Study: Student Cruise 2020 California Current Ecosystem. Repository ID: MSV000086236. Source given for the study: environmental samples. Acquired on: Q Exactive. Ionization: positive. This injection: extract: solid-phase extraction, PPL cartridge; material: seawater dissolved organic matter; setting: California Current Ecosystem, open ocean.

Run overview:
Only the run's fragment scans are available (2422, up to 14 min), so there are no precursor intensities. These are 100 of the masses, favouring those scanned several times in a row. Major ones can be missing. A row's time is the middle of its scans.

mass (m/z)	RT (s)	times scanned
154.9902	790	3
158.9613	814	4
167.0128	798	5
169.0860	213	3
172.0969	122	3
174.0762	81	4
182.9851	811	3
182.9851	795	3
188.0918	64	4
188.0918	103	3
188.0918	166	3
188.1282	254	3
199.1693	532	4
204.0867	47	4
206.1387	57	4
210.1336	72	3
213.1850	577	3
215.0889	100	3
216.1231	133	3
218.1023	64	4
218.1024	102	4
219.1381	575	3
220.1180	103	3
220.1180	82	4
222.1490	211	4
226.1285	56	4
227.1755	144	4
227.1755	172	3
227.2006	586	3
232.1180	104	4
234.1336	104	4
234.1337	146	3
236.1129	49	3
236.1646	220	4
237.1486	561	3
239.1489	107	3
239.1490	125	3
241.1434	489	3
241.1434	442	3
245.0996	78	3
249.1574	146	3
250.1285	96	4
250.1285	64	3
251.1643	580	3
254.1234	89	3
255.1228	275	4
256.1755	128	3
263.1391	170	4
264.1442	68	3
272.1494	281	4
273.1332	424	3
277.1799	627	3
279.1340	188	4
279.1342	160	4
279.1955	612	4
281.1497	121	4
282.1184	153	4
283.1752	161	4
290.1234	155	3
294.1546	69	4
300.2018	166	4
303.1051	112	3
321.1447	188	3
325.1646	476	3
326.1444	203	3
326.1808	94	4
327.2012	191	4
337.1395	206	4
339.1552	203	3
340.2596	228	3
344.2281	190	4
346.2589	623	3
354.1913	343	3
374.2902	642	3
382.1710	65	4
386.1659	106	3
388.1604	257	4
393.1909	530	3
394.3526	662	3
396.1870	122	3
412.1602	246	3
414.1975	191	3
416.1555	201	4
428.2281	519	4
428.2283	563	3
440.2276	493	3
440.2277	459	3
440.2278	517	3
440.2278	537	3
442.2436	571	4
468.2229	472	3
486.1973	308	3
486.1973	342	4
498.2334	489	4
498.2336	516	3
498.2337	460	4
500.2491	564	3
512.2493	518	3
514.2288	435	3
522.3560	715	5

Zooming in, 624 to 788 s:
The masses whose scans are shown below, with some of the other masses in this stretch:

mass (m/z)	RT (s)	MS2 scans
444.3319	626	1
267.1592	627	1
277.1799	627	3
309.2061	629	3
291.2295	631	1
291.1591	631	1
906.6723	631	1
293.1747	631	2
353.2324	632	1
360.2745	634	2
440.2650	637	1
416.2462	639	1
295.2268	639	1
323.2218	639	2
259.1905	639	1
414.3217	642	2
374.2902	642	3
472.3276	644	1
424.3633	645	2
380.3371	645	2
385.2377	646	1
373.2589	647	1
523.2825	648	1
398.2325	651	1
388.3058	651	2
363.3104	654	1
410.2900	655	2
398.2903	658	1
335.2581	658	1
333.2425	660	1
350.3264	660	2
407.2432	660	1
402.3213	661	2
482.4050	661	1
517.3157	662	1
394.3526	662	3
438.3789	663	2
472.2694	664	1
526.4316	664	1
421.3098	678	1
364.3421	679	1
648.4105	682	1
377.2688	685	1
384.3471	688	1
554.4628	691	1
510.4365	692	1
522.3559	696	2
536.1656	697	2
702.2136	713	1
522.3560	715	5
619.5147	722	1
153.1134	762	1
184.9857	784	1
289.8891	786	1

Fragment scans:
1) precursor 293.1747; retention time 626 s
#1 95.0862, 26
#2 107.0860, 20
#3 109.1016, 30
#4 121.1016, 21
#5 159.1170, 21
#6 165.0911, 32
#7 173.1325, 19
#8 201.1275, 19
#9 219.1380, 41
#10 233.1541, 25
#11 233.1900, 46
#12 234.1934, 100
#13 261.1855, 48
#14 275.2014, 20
Ion formula probably C17H25O4+. Confidence 0.83.
Peak formulas, by exact mass:
  95.0862 = C7H11+
  107.0860 = C8H11+
  109.1016 = C8H13+
  121.1016 = C9H13+
  159.1170 = C12H15+
  165.0911 = C10H13O2+
  173.1325 = C13H17+
  201.1275 = C14H17O+ (C3H8O3 lost)
  219.1380 = C14H19O2+ (C3H6O2 lost)
  233.1541 = C15H21O2+ (C2H4O2 lost)

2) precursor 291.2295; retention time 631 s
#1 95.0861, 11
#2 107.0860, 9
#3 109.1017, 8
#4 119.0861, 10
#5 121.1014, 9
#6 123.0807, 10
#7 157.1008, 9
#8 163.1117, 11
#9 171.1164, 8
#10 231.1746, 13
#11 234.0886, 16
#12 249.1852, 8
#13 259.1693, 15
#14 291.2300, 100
Ion formula C17H32NaO2+; adduct and structure open. This ion alone may not settle the call.

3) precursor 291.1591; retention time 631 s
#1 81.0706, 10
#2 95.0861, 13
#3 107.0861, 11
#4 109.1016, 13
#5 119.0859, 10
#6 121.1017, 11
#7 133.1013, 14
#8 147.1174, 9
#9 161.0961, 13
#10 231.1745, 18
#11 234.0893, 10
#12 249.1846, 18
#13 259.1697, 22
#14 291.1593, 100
Ion C17H23O4+, likely [M+H]+ of C17H22O4; structure open. Confidence 0.94.
Peak formulas, by exact mass:
  81.0706 = C6H9+
  95.0861 = C7H11+
  107.0861 = C8H11+
  109.1016 = C8H13+
  119.0859 = C9H11+
  121.1017 = C9H13+
  133.1013 = C10H13+
  147.1174 = C11H15+
  161.0961 = C11H13O+
  234.0893 = C13H14O4+•
  291.1593 = C17H23O4+ (precursor)

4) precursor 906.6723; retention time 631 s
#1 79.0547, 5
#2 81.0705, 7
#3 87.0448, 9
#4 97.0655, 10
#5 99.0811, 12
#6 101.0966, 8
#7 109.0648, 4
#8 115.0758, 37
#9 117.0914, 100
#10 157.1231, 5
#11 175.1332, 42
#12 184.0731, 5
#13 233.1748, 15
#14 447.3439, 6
[M+NH4]+ of C45H92O16, probably CC(O)COC(C)COC(C)COC(C)COC(C)COC(C)COC(C)COC(C)COC(C)COC(C)COC(C)COC(C)COC(C)COC(C)COC(C)CO. Confidence 0.76. Likely class: Organooxygen compounds.
Ranked candidates for C45H92O16 [M+NH4]+:
  CC(O)COC(C)COC(C)COC(C)COC(C)COC(C)COC(C)COC(C)COC(C)COC(C)COC(C)COC(C)COC(C)COC(C)COC(C)CO: 0.76
  none of these: 0.24
Peak formulas, by exact mass:
  79.0547 = C6H7+
  81.0705 = C6H9+
  87.0448 = C4H7O2+
  97.0655 = C6H9O+
  99.0811 = C6H11O+
  101.0966 = C6H13O+
  109.0648 = C7H9O+
  115.0758 = C6H11O2+
  117.0914 = C6H13O2+
  157.1231 = C9H17O2+
  175.1332 = C9H19O3+
  233.1748 = C12H25O4+

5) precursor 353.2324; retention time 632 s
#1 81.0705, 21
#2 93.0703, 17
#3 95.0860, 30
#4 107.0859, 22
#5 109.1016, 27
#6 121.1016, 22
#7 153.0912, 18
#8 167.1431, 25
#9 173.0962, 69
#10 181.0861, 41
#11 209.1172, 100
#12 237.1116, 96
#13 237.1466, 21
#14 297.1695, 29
Ion C20H33O5+, likely [M+H]+ of C20H32O5; structure open. Confidence 0.83.
Peak formulas, by exact mass:
  81.0705 = C6H9+
  93.0703 = C7H9+
  95.0860 = C7H11+
  107.0859 = C8H11+
  109.1016 = C8H13+
  121.1016 = C9H13+
  153.0912 = C9H13O2+
  167.1431 = C11H19O+
  173.0962 = C12H13O+
  181.0861 = C10H13O3+
  209.1172 = C12H17O3+

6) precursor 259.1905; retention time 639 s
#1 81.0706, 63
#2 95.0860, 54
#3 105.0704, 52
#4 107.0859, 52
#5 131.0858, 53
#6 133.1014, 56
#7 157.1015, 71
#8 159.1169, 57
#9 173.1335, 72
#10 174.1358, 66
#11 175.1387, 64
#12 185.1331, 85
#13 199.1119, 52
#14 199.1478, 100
Ion formula probably C14H27O4+. Confidence 0.59.
Ranked candidates for C14H26O4 [M+H]+:
  12-acetyloxydodecanoic acid, CC(=O)OCCCCCCCCCCCC(=O)O: 0.07
  Tetradecanedioic acid, O=C(O)CCCCCCCCCCCCC(=O)O: 0.04
  CCCCCCCCCC(CC(=O)O)OC(C)=O (in silico): 0.03
  none of these: 0.86
Peak formulas, by exact mass:
  81.0706 = C6H9+
  95.0860 = C7H11+
  105.0704 = C8H9+
  107.0859 = C8H11+
  131.0858 = C10H11+
  133.1014 = C10H13+
  157.1015 = C12H13+
  159.1169 = C12H15+
  173.1335 = C13H17+

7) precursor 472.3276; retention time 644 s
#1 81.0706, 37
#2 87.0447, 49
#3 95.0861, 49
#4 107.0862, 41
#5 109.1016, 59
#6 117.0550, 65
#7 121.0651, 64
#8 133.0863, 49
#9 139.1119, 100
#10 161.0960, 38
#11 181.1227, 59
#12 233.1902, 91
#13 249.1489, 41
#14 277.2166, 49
Ion formula probably C25H46NO7+. Confidence 0.57.
Ranked candidates for C25H42O7 [M+NH4]+:
  GEX1Q1, COC(C(C)O)C(C)C1OC1(C)CC(C)C=CC=C(C)C1OC(CC(=O)O)CC(O)C1C: 0.13
  none of these: 0.87
Peak formulas, by exact mass:
  81.0706 = C6H9+
  87.0447 = C4H7O2+
  95.0861 = C7H11+
  107.0862 = C8H11+
  109.1016 = C8H13+
  117.0550 = C5H9O3+
  121.0651 = C8H9O+
  139.1119 = C9H15O+
  161.0960 = C11H13O+
  181.1227 = C11H17O2+
  233.1902 = C16H25O+
  249.1489 = C15H21O3+
  277.2166 = C18H29O2+

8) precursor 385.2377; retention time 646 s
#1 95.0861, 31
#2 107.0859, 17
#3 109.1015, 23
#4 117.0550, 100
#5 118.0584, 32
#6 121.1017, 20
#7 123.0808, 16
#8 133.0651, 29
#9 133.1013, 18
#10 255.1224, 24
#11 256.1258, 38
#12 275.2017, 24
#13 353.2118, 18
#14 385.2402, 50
Ion formula probably C24H33O4+. Confidence 0.72.
Peak formulas, by exact mass:
  95.0861 = C7H11+
  107.0859 = C8H11+
  109.1015 = C8H13+
  117.0550 = C5H9O3+
  121.1017 = C9H13+
  123.0808 = C8H11O+
  133.0651 = C9H9O+
  133.1013 = C10H13+
  275.2017 = C18H27O2+
  353.2118 = C23H29O3+ (CH4O lost)
  385.2402 = C24H33O4+ (precursor)

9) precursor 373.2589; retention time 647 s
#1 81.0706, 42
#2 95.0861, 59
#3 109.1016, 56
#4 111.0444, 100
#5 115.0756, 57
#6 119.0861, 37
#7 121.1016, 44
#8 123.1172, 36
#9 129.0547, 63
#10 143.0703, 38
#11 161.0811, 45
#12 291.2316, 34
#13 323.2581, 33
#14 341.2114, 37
Ion C20H37O6+, likely [M+H]+ of C20H36O6; structure open. Confidence 0.93. Likely class: Fatty Acyls.
Peak formulas, by exact mass:
  81.0706 = C6H9+
  95.0861 = C7H11+
  109.1016 = C8H13+
  111.0444 = C6H7O2+
  115.0756 = C6H11O2+
  119.0861 = C9H11+
  121.1016 = C9H13+
  123.1172 = C9H15+
  129.0547 = C6H9O3+
  143.0703 = C7H11O3+
  161.0811 = C7H13O4+

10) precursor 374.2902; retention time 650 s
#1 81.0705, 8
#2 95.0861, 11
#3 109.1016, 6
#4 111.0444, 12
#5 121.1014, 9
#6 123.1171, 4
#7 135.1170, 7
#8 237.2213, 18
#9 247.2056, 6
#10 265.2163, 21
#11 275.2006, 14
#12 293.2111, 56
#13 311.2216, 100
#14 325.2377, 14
Ion formula C20H40NO5+; adduct and structure open. Confidence 1.00.
Peak formulas, by exact mass:
  81.0705 = C6H9+
  95.0861 = C7H11+
  109.1016 = C8H13+
  111.0444 = C6H7O2+
  121.1014 = C9H13+
  123.1171 = C9H15+
  135.1170 = C10H15+
  237.2213 = C16H29O+
  247.2056 = C17H27O+
  265.2163 = C17H29O2+
  275.2006 = C18H27O2+
  293.2111 = C18H29O3+
  311.2216 = C18H31O4+
  325.2377 = C19H33O4+

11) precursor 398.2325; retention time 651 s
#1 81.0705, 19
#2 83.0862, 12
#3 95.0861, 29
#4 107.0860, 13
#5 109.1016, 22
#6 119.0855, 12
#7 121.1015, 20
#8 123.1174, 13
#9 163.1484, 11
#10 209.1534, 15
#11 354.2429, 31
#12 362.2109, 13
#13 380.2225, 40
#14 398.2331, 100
Ion formula C24H32NO4+; adduct and structure open. Confidence 0.99.
Peak formulas, by exact mass:
  81.0705 = C6H9+
  83.0862 = C6H11+
  95.0861 = C7H11+
  107.0860 = C8H11+
  109.1016 = C8H13+
  119.0855 = C9H11+
  121.1015 = C9H13+
  123.1174 = C9H15+
  163.1484 = C12H19+
  209.1534 = C13H21O2+
  354.2429 = C23H32NO2+ (CO2 lost)
  380.2225 = C24H30NO3+ (H2O lost)
  398.2331 = C24H32NO4+ (precursor)

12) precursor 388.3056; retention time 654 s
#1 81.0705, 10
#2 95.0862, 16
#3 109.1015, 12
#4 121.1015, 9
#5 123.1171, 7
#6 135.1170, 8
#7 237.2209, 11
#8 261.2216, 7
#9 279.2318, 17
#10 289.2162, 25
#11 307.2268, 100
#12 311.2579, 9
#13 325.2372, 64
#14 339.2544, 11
Ion C21H42NO5+, likely [M+NH4]+ of C21H38O5; structure open. Confidence 0.97.
Peak formulas, by exact mass:
  81.0705 = C6H9+
  95.0862 = C7H11+
  109.1015 = C8H13+
  121.1015 = C9H13+
  123.1171 = C9H15+
  135.1170 = C10H15+
  261.2216 = C18H29O+
  279.2318 = C18H31O2+
  289.2162 = C19H29O2+
  307.2268 = C19H31O3+
  311.2579 = C19H35O3+ (C2H7NO2 lost)
  325.2372 = C19H33O4+
  339.2544 = C20H35O4+

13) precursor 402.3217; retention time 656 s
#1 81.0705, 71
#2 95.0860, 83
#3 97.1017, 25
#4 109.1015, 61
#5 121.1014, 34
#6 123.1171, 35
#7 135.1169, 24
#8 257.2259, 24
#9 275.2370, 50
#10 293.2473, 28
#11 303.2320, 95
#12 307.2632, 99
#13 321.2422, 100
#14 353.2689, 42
Ion C22H44NO5+, likely [M+NH4]+ of C22H40O5; structure open. Confidence 0.97.
Peak formulas, by exact mass:
  81.0705 = C6H9+
  95.0860 = C7H11+
  97.1017 = C7H13+
  109.1015 = C8H13+
  121.1014 = C9H13+
  123.1171 = C9H15+
  135.1169 = C10H15+
  275.2370 = C19H31O+
  303.2320 = C20H31O2+
  307.2632 = C20H35O2+
  353.2689 = C21H37O4+

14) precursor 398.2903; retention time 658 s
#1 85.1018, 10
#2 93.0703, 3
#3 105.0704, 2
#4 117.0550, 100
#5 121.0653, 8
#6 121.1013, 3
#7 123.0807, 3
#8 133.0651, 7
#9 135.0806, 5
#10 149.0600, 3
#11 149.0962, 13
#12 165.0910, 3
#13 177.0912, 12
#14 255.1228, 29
Ion formula C22H40NO5+; adduct and structure open. Confidence 1.00. Likely class: Phenol ethers.
Peak formulas, by exact mass:
  85.1018 = C6H13+
  117.0550 = C5H9O3+
  121.0653 = C8H9O+
  133.0651 = C9H9O+
  135.0806 = C9H11O+
  149.0962 = C10H13O+
  177.0912 = C11H13O2+
  255.1228 = C13H19O5+

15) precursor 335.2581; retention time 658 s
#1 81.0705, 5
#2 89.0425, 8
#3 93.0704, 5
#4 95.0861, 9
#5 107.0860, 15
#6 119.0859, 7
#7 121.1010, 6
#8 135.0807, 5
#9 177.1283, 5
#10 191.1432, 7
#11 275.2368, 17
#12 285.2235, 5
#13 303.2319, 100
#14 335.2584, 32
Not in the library, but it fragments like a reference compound (C=C1CCC2C(C)(C)CCCC2(C)C1CCC(=CC(=O)OC)COC(C)=O) offset by -42.0106 = -C2H2O. (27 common, 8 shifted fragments) Ion C21H35O3+, neutral C21H34O3. Most simply an acetyl group removed, position undetermined. The link is tentative.
Peak formulas, by exact mass:
  81.0705 = C6H9+
  93.0704 = C7H9+
  95.0861 = C7H11+
  107.0860 = C8H11+
  119.0859 = C9H11+
  121.1010 = C9H13+
  135.0807 = C9H11O+
  275.2368 = C19H31O+ (C2H4O2 lost)
  303.2319 = C20H31O2+ (CH4O lost)
  335.2584 = C21H35O3+ (precursor)

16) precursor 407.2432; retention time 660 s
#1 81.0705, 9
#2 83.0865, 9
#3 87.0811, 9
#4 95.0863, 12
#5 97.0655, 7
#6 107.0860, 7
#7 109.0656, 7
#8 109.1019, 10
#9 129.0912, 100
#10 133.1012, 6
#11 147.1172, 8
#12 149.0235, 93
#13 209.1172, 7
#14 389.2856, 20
Ion C23H35O6+, likely [M+H]+ of C23H34O6; structure open. Confidence 0.89.
Peak formulas, by exact mass:
  81.0705 = C6H9+
  83.0865 = C6H11+
  87.0811 = C5H11O+
  95.0863 = C7H11+
  97.0655 = C6H9O+
  107.0860 = C8H11+
  109.0656 = C7H9O+
  109.1019 = C8H13+
  129.0912 = C7H13O2+
  133.1012 = C10H13+
  147.1172 = C11H15+
  149.0235 = C8H5O3+
  209.1172 = C12H17O3+

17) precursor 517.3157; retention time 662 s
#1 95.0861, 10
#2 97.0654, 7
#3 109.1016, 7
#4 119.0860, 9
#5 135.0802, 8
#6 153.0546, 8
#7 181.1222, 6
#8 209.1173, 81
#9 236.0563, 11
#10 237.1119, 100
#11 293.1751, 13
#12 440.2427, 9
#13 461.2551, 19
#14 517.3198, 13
Ion formula C30H45O7+; adduct and structure open. Confidence 0.99.
Peak formulas, by exact mass:
  95.0861 = C7H11+
  97.0654 = C6H9O+
  109.1016 = C8H13+
  119.0860 = C9H11+
  135.0802 = C9H11O+
  153.0546 = C8H9O3+
  181.1222 = C11H17O2+
  209.1173 = C12H17O3+
  237.1119 = C13H17O4+
  293.1751 = C17H25O4+
  461.2551 = C26H37O7+ (C4H8 lost)
  517.3198 = C30H45O7+ (precursor)

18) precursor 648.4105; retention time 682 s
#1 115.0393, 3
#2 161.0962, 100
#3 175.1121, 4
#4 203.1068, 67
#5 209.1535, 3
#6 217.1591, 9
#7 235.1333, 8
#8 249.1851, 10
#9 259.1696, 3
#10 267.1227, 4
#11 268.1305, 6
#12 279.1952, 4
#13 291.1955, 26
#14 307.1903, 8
Candidate ion formulas, none certain: C36H58NO9+ 0.78. Assuming C36H58NO9+: assigned ions: 307.1903 C18H27O4+, 291.1955 C18H27O3+, 267.1227 C14H19O5+, 249.1851 C16H25O2+, 235.1333 C14H19O3+, 217.1591 C15H21O+, 203.1068 C13H15O2+, 161.0962 C11H13O+.

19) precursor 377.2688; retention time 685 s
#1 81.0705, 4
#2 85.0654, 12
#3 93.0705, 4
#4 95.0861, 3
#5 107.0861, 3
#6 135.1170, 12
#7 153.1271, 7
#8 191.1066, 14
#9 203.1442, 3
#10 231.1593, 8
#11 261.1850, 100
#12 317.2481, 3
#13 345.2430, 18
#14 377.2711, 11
Ion C23H37O4+, likely [M+H]+ of C23H36O4; structure open. Confidence 0.90.
Peak formulas, by exact mass:
  85.0654 = C5H9O+
  135.1170 = C10H15+
  153.1271 = C10H17O+
  191.1066 = C12H15O2+
  231.1593 = C12H23O4+
  261.1850 = C17H25O2+
  345.2430 = C22H33O3+ (CH4O lost)
  377.2711 = C23H37O4+ (precursor)

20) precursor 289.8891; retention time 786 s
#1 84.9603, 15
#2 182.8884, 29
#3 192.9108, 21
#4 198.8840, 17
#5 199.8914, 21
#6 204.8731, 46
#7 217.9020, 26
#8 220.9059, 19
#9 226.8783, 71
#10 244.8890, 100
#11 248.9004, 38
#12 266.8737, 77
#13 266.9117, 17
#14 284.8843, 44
Likely inorganic or metal-containing ion. Confidence 0.80.

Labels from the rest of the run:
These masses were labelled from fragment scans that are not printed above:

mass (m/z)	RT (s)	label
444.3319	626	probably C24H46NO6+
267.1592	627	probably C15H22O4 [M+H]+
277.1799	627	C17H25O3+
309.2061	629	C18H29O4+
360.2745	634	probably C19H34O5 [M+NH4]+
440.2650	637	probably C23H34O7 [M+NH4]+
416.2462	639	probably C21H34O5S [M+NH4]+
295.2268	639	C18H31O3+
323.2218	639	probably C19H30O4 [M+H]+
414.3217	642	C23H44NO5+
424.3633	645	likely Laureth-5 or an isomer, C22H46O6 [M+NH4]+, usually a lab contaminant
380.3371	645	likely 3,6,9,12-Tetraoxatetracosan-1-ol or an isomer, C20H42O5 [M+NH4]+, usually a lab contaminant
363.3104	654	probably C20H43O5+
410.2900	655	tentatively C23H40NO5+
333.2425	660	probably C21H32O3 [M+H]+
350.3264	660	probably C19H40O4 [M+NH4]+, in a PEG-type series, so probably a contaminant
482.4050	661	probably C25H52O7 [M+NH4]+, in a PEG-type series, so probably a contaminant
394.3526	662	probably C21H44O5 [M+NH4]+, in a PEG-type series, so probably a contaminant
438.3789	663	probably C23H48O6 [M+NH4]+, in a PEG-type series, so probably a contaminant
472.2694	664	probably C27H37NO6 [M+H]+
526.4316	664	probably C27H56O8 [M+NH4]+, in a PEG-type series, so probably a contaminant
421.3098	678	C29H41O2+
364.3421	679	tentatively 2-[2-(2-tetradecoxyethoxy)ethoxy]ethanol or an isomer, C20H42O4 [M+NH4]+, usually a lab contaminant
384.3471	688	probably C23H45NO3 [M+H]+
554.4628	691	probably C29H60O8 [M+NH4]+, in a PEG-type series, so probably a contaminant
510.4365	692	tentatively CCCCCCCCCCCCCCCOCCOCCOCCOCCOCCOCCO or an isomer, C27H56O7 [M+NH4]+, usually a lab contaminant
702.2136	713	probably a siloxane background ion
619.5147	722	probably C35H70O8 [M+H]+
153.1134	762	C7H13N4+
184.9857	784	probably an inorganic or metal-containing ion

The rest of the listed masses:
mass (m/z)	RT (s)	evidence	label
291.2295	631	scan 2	probably C17H32NaO2+
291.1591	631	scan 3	probably C17H22O4 [M+H]+
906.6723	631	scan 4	likely CC(O)COC(C)COC(C)COC(C)COC(C)COC(C)COC(C)COC(C)COC(C)COC(C)COC(C)COC(C)COC(C)COC(C)COC(C)CO, C45H92O16 [M+NH4]+, usually a lab contaminant
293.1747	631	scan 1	tentatively C17H25O4+
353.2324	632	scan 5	probably C20H32O5 [M+H]+
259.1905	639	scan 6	tentatively C14H27O4+
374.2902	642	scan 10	C20H40NO5+
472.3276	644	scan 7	tentatively C25H46NO7+
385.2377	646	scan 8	tentatively C24H33O4+
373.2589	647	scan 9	probably C20H36O6 [M+H]+
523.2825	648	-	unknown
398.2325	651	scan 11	C24H32NO4+
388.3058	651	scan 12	probably C21H38O5 [M+NH4]+
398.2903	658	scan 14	C22H40NO5+
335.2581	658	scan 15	C21H35O3+
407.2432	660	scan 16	probably C23H34O6 [M+H]+
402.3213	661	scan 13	probably C22H40O5 [M+NH4]+
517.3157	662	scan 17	C30H45O7+
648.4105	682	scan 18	unknown
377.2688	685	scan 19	probably C23H36O4 [M+H]+
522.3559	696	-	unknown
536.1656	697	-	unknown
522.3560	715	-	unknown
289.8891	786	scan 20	probably an inorganic or metal-containing ion